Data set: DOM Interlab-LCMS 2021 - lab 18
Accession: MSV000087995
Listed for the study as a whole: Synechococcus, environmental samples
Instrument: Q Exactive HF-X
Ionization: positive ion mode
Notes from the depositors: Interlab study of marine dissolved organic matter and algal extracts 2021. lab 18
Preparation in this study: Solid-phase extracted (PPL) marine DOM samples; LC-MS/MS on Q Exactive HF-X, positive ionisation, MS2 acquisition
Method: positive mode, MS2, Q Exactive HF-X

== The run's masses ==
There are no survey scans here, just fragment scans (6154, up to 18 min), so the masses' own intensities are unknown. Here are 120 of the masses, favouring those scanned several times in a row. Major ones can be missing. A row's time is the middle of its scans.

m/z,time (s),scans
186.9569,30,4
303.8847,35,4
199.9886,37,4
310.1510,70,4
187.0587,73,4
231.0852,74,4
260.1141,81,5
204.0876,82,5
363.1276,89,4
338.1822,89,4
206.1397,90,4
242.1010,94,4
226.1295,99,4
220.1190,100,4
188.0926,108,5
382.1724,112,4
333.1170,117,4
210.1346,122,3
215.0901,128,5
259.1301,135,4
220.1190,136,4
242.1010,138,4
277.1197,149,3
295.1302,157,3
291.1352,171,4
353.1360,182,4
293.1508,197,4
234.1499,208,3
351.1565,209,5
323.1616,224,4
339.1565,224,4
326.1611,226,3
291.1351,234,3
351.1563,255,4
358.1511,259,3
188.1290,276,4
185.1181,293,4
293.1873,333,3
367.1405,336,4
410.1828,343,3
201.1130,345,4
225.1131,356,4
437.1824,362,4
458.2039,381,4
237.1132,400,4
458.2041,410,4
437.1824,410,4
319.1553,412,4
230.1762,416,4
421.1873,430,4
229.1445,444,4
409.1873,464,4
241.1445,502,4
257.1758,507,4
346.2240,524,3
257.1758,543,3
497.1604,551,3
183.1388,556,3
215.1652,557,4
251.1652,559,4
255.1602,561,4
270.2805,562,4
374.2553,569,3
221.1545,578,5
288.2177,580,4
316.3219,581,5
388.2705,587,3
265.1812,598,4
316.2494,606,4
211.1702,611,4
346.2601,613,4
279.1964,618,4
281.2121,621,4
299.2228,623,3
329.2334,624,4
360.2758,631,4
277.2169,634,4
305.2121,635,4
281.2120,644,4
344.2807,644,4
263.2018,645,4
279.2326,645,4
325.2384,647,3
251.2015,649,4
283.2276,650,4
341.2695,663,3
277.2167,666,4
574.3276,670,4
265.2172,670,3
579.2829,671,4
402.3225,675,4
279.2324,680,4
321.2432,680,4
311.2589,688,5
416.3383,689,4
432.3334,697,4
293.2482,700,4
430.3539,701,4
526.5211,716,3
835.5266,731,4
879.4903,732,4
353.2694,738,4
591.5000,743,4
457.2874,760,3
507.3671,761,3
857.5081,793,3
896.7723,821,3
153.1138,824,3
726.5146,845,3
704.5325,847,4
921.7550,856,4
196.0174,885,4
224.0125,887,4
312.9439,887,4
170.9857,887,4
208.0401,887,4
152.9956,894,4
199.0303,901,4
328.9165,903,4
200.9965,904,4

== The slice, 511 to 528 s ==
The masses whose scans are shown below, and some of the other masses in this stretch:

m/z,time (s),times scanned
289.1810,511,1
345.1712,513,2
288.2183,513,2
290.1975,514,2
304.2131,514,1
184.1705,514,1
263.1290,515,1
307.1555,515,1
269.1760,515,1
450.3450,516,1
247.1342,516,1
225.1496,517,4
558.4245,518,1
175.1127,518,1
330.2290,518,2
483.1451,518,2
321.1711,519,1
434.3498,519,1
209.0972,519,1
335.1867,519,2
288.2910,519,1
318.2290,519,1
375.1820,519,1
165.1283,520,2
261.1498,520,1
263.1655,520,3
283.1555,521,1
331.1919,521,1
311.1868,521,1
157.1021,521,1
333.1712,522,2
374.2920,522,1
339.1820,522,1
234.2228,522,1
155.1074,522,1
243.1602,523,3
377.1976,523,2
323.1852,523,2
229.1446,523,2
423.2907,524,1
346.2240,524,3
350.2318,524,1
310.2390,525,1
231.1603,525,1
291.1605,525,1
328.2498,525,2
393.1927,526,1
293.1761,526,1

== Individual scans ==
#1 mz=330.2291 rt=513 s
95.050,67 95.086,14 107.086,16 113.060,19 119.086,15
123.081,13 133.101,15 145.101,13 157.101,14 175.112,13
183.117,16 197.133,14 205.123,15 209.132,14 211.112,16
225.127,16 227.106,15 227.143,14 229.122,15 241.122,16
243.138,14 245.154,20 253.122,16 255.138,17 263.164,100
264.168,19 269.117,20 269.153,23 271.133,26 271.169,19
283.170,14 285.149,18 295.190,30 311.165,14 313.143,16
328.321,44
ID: The ion is C17H32NO5+.

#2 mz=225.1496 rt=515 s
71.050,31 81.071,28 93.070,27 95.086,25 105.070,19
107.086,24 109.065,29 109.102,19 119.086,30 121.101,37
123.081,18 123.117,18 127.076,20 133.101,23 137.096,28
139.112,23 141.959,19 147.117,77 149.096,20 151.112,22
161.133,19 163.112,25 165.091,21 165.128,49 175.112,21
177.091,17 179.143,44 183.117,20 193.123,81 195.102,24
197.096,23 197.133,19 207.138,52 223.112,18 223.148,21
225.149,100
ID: The ion is C13H21O3+. Confidence 1.00.
Assigned peaks: 71.050: C4H7O+; 81.071: C6H9+; 93.070: C7H9+; 95.086: C7H11+; 105.070: C8H9+; 107.086: C8H11+; 109.065: C7H9O+; 109.102: C8H13+; 119.086: C9H11+; 123.081: C8H11O+; 123.117: C9H15+; 127.076: C7H11O2+; 133.101: C10H13+; 137.096: C9H13O+; 139.112: C9H15O+; 147.117: C11H15+; 149.096: C10H13O+; 151.112: C10H15O+; 161.133: C12H17+; 163.112: C11H15O+; 165.091: C10H13O2+; 165.128: C11H17O+; 175.112: C12H15O+; 177.091: C11H13O2+; 179.143: C12H19O+; 193.123: C12H17O2+; 195.102: C11H15O3+; 207.138: C13H19O2+; 225.149: C13H21O3+ precursor

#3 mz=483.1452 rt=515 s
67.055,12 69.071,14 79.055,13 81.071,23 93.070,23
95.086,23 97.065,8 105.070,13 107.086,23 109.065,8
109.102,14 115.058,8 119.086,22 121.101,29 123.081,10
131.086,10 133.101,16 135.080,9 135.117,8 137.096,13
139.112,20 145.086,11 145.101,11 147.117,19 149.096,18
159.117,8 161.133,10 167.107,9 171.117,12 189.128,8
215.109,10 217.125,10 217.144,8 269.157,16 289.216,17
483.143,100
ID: Ranked ion formulas (unconfirmed): C29H23O7+, score 0.51; C21H27N2O9S+, score 0.20. Under C29H23O7+: assigned ions: 171.117 C13H15+, 149.096 C10H13O+, 145.101 C11H13+, 137.096 C9H13O+, 135.080 C9H11O+, 133.101 C10H13+, 131.086 C10H11+, 123.081 C8H11O+, 119.086 C9H11+, 109.065 C7H9O+, 107.086 C8H11+, 105.070 C8H9+, 97.065 C6H9O+, 95.086 C7H11+, 93.070 C7H9+, 81.071 C6H9+, 79.055 C6H7+, 69.071 C5H9+, 67.055 C5H7+. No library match. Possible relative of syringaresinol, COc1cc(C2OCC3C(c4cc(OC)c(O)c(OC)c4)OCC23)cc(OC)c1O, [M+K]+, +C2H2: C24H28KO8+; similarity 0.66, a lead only.

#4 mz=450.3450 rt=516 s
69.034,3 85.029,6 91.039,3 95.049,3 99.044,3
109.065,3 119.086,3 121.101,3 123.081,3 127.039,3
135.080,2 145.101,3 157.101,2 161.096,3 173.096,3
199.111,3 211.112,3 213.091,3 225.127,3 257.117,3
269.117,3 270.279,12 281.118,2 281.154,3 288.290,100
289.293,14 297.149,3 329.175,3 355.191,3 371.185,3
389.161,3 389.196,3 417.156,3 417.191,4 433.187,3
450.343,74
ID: Ion formula probably C23H48NO7+. Confidence 0.57.
Assigned peaks: 85.029: C4H5O2+; 270.279: C17H36NO+; 288.290: C17H38NO2+; 450.343: C23H48NO7+ precursor

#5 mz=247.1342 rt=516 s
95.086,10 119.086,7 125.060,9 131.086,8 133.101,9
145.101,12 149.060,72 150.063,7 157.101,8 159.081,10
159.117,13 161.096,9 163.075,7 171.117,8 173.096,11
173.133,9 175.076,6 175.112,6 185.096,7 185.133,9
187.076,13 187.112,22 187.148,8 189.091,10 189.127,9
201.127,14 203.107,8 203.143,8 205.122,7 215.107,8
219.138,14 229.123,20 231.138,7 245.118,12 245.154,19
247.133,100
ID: The ion is C15H19O3+. Confidence 1.00.
Assigned peaks: 95.086: C7H11+; 119.086: C9H11+; 125.060: C7H9O2+; 131.086: C10H11+; 133.101: C10H13+; 145.101: C11H13+; 149.060: C9H9O2+; 157.101: C12H13+; 159.081: C11H11O+; 159.117: C12H15+; 161.096: C11H13O+; 163.075: C10H11O2+; 171.117: C13H15+; 173.096: C12H13O+; 173.133: C13H17+; 175.076: C11H11O2+; 175.112: C12H15O+; 185.096: C13H13O+; 185.133: C14H17+; 187.076: C12H11O2+; 187.112: C13H15O+; 189.091: C12H13O2+; 189.127: C13H17O+; 201.127: C14H17O+; 203.107: C13H15O2+; 203.143: C14H19O+; 205.122: C13H17O2+; 215.107: C14H15O2+; 219.138: C14H19O2+; 229.123: C15H17O2+; 247.133: C15H19O3+ precursor

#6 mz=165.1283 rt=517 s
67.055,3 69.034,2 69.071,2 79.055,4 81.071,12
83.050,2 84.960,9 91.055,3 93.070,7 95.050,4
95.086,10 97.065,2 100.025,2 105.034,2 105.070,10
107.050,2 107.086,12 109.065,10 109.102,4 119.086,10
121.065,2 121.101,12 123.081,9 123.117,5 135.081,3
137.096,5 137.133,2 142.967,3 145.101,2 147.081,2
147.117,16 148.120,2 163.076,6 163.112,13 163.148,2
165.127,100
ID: The ion is C11H17O+. Confidence 1.00.
Assigned peaks: 67.055: C5H7+; 69.034: C4H5O+; 69.071: C5H9+; 79.055: C6H7+; 81.071: C6H9+; 83.050: C5H7O+; 91.055: C7H7+; 93.070: C7H9+; 95.050: C6H7O+; 95.086: C7H11+; 97.065: C6H9O+; 105.070: C8H9+; 107.050: C7H7O+; 107.086: C8H11+; 109.065: C7H9O+; 109.102: C8H13+; 119.086: C9H11+; 121.065: C8H9O+; 123.081: C8H11O+; 123.117: C9H15+; 135.081: C9H11O+; 137.096: C9H13O+; 137.133: C10H17+; 147.117: C11H15+; 165.127: C11H17O+ precursor

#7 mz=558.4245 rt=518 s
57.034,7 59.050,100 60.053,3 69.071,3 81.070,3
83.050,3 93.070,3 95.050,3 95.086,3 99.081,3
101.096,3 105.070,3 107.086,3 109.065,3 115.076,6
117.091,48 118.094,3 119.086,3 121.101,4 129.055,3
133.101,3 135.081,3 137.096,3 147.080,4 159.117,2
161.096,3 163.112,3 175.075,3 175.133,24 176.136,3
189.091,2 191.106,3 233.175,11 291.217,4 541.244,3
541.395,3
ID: Likely PPG (9), CC(O)COC(C)COC(C)COC(C)COC(C)COC(C)COC(C)COC(C)COC(C)CO (C27H56O10, [M+NH4]+). Confidence 0.88.
Assigned peaks: 57.034: C3H5O+; 59.050: C3H7O+; 115.076: C6H11O2+; 117.091: C6H13O2+; 175.133: C9H19O3+; 233.175: C12H25O4+
Chance of each structure for C27H56O10 [M+NH4]+: PPG (9), CC(O)COC(C)COC(C)COC(C)COC(C)COC(C)COC(C)COC(C)COC(C)CO (88%); other (12%)

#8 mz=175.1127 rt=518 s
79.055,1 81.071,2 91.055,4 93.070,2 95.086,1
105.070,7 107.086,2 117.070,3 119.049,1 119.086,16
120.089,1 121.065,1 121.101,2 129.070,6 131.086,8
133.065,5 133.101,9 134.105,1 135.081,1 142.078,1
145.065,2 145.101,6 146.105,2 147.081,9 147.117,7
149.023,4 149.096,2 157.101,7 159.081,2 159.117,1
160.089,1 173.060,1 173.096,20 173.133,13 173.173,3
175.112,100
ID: The ion is C12H15O+. Confidence 0.99.
Assigned peaks: 79.055: C6H7+; 81.071: C6H9+; 91.055: C7H7+; 93.070: C7H9+; 95.086: C7H11+; 105.070: C8H9+; 107.086: C8H11+; 117.070: C9H9+; 119.049: C8H7O+; 119.086: C9H11+; 121.065: C8H9O+; 129.070: C10H9+; 131.086: C10H11+; 133.065: C9H9O+; 133.101: C10H13+; 135.081: C9H11O+; 145.065: C10H9O+; 145.101: C11H13+; 147.081: C10H11O+; 147.117: C11H15+; 149.096: C10H13O+; 157.101: C12H13+; 159.081: C11H11O+; 175.112: C12H15O+ precursor

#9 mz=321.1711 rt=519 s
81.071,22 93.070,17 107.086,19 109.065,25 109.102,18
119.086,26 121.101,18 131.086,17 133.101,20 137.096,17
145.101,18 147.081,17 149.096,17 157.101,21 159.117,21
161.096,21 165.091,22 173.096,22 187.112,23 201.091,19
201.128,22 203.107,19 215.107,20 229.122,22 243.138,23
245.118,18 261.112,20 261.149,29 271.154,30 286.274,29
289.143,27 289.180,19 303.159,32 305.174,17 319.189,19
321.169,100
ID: The ion is C18H25O5+. Confidence 0.99.
Assigned peaks: 81.071: C6H9+; 93.070: C7H9+; 107.086: C8H11+; 109.065: C7H9O+; 109.102: C8H13+; 119.086: C9H11+; 131.086: C10H11+; 133.101: C10H13+; 137.096: C9H13O+; 145.101: C11H13+; 147.081: C10H11O+; 149.096: C10H13O+; 157.101: C12H13+; 159.117: C12H15+; 161.096: C11H13O+; 165.091: C10H13O2+; 173.096: C12H13O+; 187.112: C13H15O+; 201.091: C13H13O2+; 201.128: C14H17O+; 203.107: C13H15O2+; 215.107: C14H15O2+; 229.122: C15H17O2+; 243.138: C16H19O2+; 245.118: C15H17O3+; 261.112: C15H17O4+; 261.149: C16H21O3+; 271.154: C14H23O5+; 289.143: C17H21O4+; 303.159: C18H23O4+; 321.169: C18H25O5+ precursor

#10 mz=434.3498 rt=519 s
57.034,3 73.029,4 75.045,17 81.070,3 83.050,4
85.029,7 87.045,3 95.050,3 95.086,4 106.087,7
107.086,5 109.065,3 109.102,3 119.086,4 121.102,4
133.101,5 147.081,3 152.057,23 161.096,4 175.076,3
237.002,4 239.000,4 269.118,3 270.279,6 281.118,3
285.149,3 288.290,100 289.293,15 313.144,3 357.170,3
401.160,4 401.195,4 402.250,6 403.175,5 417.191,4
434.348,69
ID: The ion is C23H48NO6+. A better scan would help confirm this. Confidence 0.91.
Assigned peaks: 73.029: C3H5O2+; 75.045: C3H7O2+; 85.029: C4H5O2+; 106.087: C4H12NO2+; 107.086: C8H11+; 119.086: C9H11+; 133.101: C10H13+; 270.279: C17H36NO+; 288.290: C17H38NO2+; 434.348: C23H48NO6+ precursor

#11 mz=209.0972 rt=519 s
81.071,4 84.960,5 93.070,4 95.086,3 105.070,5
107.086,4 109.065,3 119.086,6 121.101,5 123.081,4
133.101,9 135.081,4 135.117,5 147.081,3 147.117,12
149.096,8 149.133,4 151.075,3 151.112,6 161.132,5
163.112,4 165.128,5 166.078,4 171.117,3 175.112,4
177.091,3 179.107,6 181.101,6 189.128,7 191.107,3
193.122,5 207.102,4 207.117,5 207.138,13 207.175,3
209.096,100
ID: Ion formula probably C15H13O+. Possibly formed in the source.

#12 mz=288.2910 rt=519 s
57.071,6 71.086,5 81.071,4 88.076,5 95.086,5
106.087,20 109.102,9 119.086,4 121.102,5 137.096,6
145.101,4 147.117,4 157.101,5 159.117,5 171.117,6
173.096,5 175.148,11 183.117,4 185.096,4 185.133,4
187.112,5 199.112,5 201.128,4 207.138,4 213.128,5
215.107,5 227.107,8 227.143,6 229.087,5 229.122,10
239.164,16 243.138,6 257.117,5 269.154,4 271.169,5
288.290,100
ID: Ion formula probably C17H38NO2+.

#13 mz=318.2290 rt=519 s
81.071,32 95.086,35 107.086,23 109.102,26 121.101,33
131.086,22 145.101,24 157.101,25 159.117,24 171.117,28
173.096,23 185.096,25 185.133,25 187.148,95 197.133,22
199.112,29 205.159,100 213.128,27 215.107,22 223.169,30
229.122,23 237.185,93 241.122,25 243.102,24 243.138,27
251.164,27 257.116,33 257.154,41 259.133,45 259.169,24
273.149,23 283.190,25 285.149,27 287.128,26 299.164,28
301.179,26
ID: Ion formula probably C16H32NO5+. Confidence 0.56.
Assigned peaks: 81.071: C6H9+; 95.086: C7H11+; 107.086: C8H11+; 109.102: C8H13+; 131.086: C10H11+; 145.101: C11H13+; 157.101: C12H13+; 159.117: C12H15+; 171.117: C13H15+; 173.096: C12H13O+; 185.133: C14H17+; 187.148: C14H19+; 205.159: C14H21O+; 223.169: C14H23O2+; 237.185: C15H25O2+; 251.164: C15H23O3+; 283.190: C16H27O4+

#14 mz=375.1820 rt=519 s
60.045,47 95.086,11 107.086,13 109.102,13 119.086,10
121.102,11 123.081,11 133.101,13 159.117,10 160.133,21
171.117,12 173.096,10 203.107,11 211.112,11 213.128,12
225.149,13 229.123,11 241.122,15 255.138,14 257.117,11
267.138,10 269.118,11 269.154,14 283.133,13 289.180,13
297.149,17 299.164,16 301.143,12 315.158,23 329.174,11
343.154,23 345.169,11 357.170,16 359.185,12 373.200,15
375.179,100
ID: Likely formula C21H26O6 ([M+H]+, ion C21H27O6+). A better scan would help confirm this. Confidence 0.73.
Assigned peaks: 95.086: C7H11+; 107.086: C8H11+; 109.102: C8H13+; 119.086: C9H11+; 123.081: C8H11O+; 133.101: C10H13+; 159.117: C12H15+; 171.117: C13H15+; 173.096: C12H13O+; 203.107: C13H15O2+; 211.112: C15H15O+; 213.128: C15H17O+; 225.149: C13H21O3+; 229.123: C15H17O2+; 241.122: C16H17O2+; 255.138: C17H19O2+; 257.117: C16H17O3+; 267.138: C18H19O2+; 269.118: C17H17O3+; 269.154: C18H21O2+; 283.133: C18H19O3+; 289.180: C18H25O3+; 297.149: C19H21O3+; 299.164: C19H23O3+; 301.143: C18H21O4+; 315.158: C19H23O4+; 329.174: C20H25O4+; 343.154: C20H23O5+; 345.169: C20H25O5+; 357.170: C21H25O5+; 375.179: C21H27O6+ precursor

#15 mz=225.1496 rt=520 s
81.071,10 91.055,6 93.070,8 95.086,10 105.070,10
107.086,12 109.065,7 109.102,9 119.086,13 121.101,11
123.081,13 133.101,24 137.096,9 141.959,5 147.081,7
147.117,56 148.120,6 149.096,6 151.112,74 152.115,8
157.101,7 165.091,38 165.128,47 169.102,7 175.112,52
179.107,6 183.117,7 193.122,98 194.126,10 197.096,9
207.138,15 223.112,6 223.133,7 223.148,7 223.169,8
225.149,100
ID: The ion is C13H21O3+. Confidence 1.00.
Assigned peaks: 81.071: C6H9+; 91.055: C7H7+; 93.070: C7H9+; 95.086: C7H11+; 105.070: C8H9+; 107.086: C8H11+; 109.065: C7H9O+; 109.102: C8H13+; 119.086: C9H11+; 123.081: C8H11O+; 133.101: C10H13+; 137.096: C9H13O+; 147.081: C10H11O+; 147.117: C11H15+; 149.096: C10H13O+; 151.112: C10H15O+; 157.101: C12H13+; 165.091: C10H13O2+; 165.128: C11H17O+; 175.112: C12H15O+; 179.107: C11H15O2+; 193.122: C12H17O2+; 207.138: C13H19O2+; 225.149: C13H21O3+ precursor

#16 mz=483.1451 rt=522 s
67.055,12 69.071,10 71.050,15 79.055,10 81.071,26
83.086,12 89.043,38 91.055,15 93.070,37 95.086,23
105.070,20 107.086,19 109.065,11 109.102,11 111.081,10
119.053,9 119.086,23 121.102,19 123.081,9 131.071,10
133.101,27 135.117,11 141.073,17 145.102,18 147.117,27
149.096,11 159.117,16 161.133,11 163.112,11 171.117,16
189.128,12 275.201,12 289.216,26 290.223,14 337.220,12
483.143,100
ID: Fragments with one fitting formula: 171.117 C13H15+, 161.133 C12H17+, 159.117 C12H15+, 147.117 C11H15+, 145.102 C11H13+, 135.117 C10H15+, 133.101 C10H13+, 119.086 C9H11+, 111.081 C7H11O+, 109.102 C8H13+, 109.065 C7H9O+, 107.086 C8H11+, 105.070 C8H9+, 95.086 C7H11+, 93.070 C7H9+, 91.055 C7H7+, 83.086 C6H11+, 81.071 C6H9+, 79.055 C6H7+, 71.050 C4H7O+, 69.071 C5H9+, 67.055 C5H7+. Possible markers: 91.055 (benzyl or tropylium). Formula: undetermined. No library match.

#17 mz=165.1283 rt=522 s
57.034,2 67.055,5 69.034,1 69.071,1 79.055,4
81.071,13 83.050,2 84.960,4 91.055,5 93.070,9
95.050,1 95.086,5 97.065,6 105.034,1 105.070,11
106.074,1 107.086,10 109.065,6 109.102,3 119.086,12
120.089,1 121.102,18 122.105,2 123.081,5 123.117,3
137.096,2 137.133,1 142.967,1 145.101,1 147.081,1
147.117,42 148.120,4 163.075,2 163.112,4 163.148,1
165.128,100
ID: The ion is C11H17O+. Confidence 1.00. Likely class: Organooxygen compounds. Possibly formed in the source.
Assigned peaks: 57.034: C3H5O+; 67.055: C5H7+; 79.055: C6H7+; 81.071: C6H9+; 83.050: C5H7O+; 91.055: C7H7+; 93.070: C7H9+; 95.086: C7H11+; 97.065: C6H9O+; 105.070: C8H9+; 107.086: C8H11+; 109.065: C7H9O+; 109.102: C8H13+; 119.086: C9H11+; 123.081: C8H11O+; 123.117: C9H15+; 137.096: C9H13O+; 147.117: C11H15+; 165.128: C11H17O+ precursor

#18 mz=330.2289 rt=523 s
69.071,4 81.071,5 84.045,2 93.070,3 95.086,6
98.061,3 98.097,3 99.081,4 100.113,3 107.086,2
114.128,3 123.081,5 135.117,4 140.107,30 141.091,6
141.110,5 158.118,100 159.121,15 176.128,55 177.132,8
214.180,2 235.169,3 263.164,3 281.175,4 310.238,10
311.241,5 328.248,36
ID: Likely formula C17H31NO5 ([M+H]+, ion C17H32NO5+). Confidence 0.86.
Assigned peaks: 81.071: C6H9+; 95.086: C7H11+; 99.081: C6H11O+; 123.081: C8H11O+; 135.117: C10H15+; 140.107: C8H14NO+; 141.091: C8H13O2+; 158.118: C8H16NO2+; 176.128: C8H18NO3+

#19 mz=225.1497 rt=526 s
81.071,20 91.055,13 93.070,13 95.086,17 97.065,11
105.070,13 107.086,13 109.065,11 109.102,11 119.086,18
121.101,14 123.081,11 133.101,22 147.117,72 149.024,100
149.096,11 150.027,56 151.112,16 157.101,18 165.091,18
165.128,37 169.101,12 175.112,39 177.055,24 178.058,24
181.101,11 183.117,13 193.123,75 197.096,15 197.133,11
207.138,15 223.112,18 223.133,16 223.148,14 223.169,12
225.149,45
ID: The ion is C13H21O3+. Confidence 1.00.
Assigned peaks: 81.071: C6H9+; 91.055: C7H7+; 93.070: C7H9+; 95.086: C7H11+; 97.065: C6H9O+; 105.070: C8H9+; 107.086: C8H11+; 109.065: C7H9O+; 109.102: C8H13+; 119.086: C9H11+; 123.081: C8H11O+; 133.101: C10H13+; 147.117: C11H15+; 149.096: C10H13O+; 151.112: C10H15O+; 157.101: C12H13+; 165.091: C10H13O2+; 165.128: C11H17O+; 175.112: C12H15O+; 193.123: C12H17O2+; 207.138: C13H19O2+; 225.149: C13H21O3+ precursor
Chance of each structure for C13H20O3 [M+H]+: Methyl jasmonate, CCC=CCC1C(=O)CCC1CC(=O)OC (32%); COC(=O)CCC1C(C)=CC(=O)CC1(C)C (4%); methyl 2-(2-methyl-3-oxo-5-prop-1-en-2-ylcyclohexyl)acetate, C=C(C)C1CC(=O)C(C)C(CC(=O)OC)C1 (4%); other (60%)

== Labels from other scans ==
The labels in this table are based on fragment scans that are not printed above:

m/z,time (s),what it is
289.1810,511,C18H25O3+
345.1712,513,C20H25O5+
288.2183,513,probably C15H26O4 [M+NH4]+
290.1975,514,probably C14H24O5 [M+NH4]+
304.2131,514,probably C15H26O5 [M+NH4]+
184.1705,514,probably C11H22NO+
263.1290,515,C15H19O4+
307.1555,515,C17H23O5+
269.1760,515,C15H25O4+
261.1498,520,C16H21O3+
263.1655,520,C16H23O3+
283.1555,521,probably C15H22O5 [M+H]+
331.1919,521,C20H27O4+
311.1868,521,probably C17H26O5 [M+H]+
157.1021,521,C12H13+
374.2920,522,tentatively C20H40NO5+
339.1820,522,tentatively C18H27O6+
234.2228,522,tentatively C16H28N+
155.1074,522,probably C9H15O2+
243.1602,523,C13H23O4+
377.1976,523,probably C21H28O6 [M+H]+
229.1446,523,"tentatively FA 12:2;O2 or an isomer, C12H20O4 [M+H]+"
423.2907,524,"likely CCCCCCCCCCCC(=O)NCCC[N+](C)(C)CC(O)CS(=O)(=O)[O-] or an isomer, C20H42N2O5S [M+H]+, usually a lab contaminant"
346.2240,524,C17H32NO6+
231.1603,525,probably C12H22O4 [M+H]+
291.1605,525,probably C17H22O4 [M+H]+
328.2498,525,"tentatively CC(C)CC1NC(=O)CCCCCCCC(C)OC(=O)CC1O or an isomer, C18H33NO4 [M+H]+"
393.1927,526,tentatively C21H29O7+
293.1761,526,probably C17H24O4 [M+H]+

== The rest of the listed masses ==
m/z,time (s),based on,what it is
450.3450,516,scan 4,tentatively C23H48NO7+
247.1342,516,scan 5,C15H19O3+
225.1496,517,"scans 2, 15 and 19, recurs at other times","C13H21O3+ (perhaps background, or a peak's tail)"
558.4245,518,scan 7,"likely PPG (9), C27H56O10 [M+NH4]+, usually a lab contaminant"
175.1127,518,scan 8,C12H15O+
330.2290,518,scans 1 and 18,probably C17H31NO5 [M+H]+
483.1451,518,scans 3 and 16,unknown
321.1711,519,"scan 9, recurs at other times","C18H25O5+ (perhaps background, or a peak's tail)"
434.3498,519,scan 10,probably C23H48NO6+
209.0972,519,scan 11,tentatively C15H13O+
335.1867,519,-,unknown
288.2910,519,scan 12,tentatively C17H38NO2+
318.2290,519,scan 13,tentatively C16H32NO5+
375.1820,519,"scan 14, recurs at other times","probably C21H26O6 [M+H]+ (perhaps background, or a peak's tail)"
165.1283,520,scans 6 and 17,C11H17O+
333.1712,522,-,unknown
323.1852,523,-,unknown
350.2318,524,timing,probably [M+Na]+ of the molecule that gives 328.2498 (tentatively CC(C)CC1NC(=O)CCCCCCCC(C)OC(=O)CC1O or an isomer)
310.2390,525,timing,probably [M+H-H2O]+ of the molecule that gives 328.2498 (tentatively CC(C)CC1NC(=O)CCCCCCCC(C)OC(=O)CC1O or an isomer)

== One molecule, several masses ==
- At 525 s, 3 masses probably come from one molecule, tentatively CC(C)CC1NC(=O)CCCCCCCC(C)OC(=O)CC1O or an isomer (C18H33NO4): 328.2498 [M+H]+, 350.2318 [M+Na]+ and 310.2390 [M+H-H2O]+.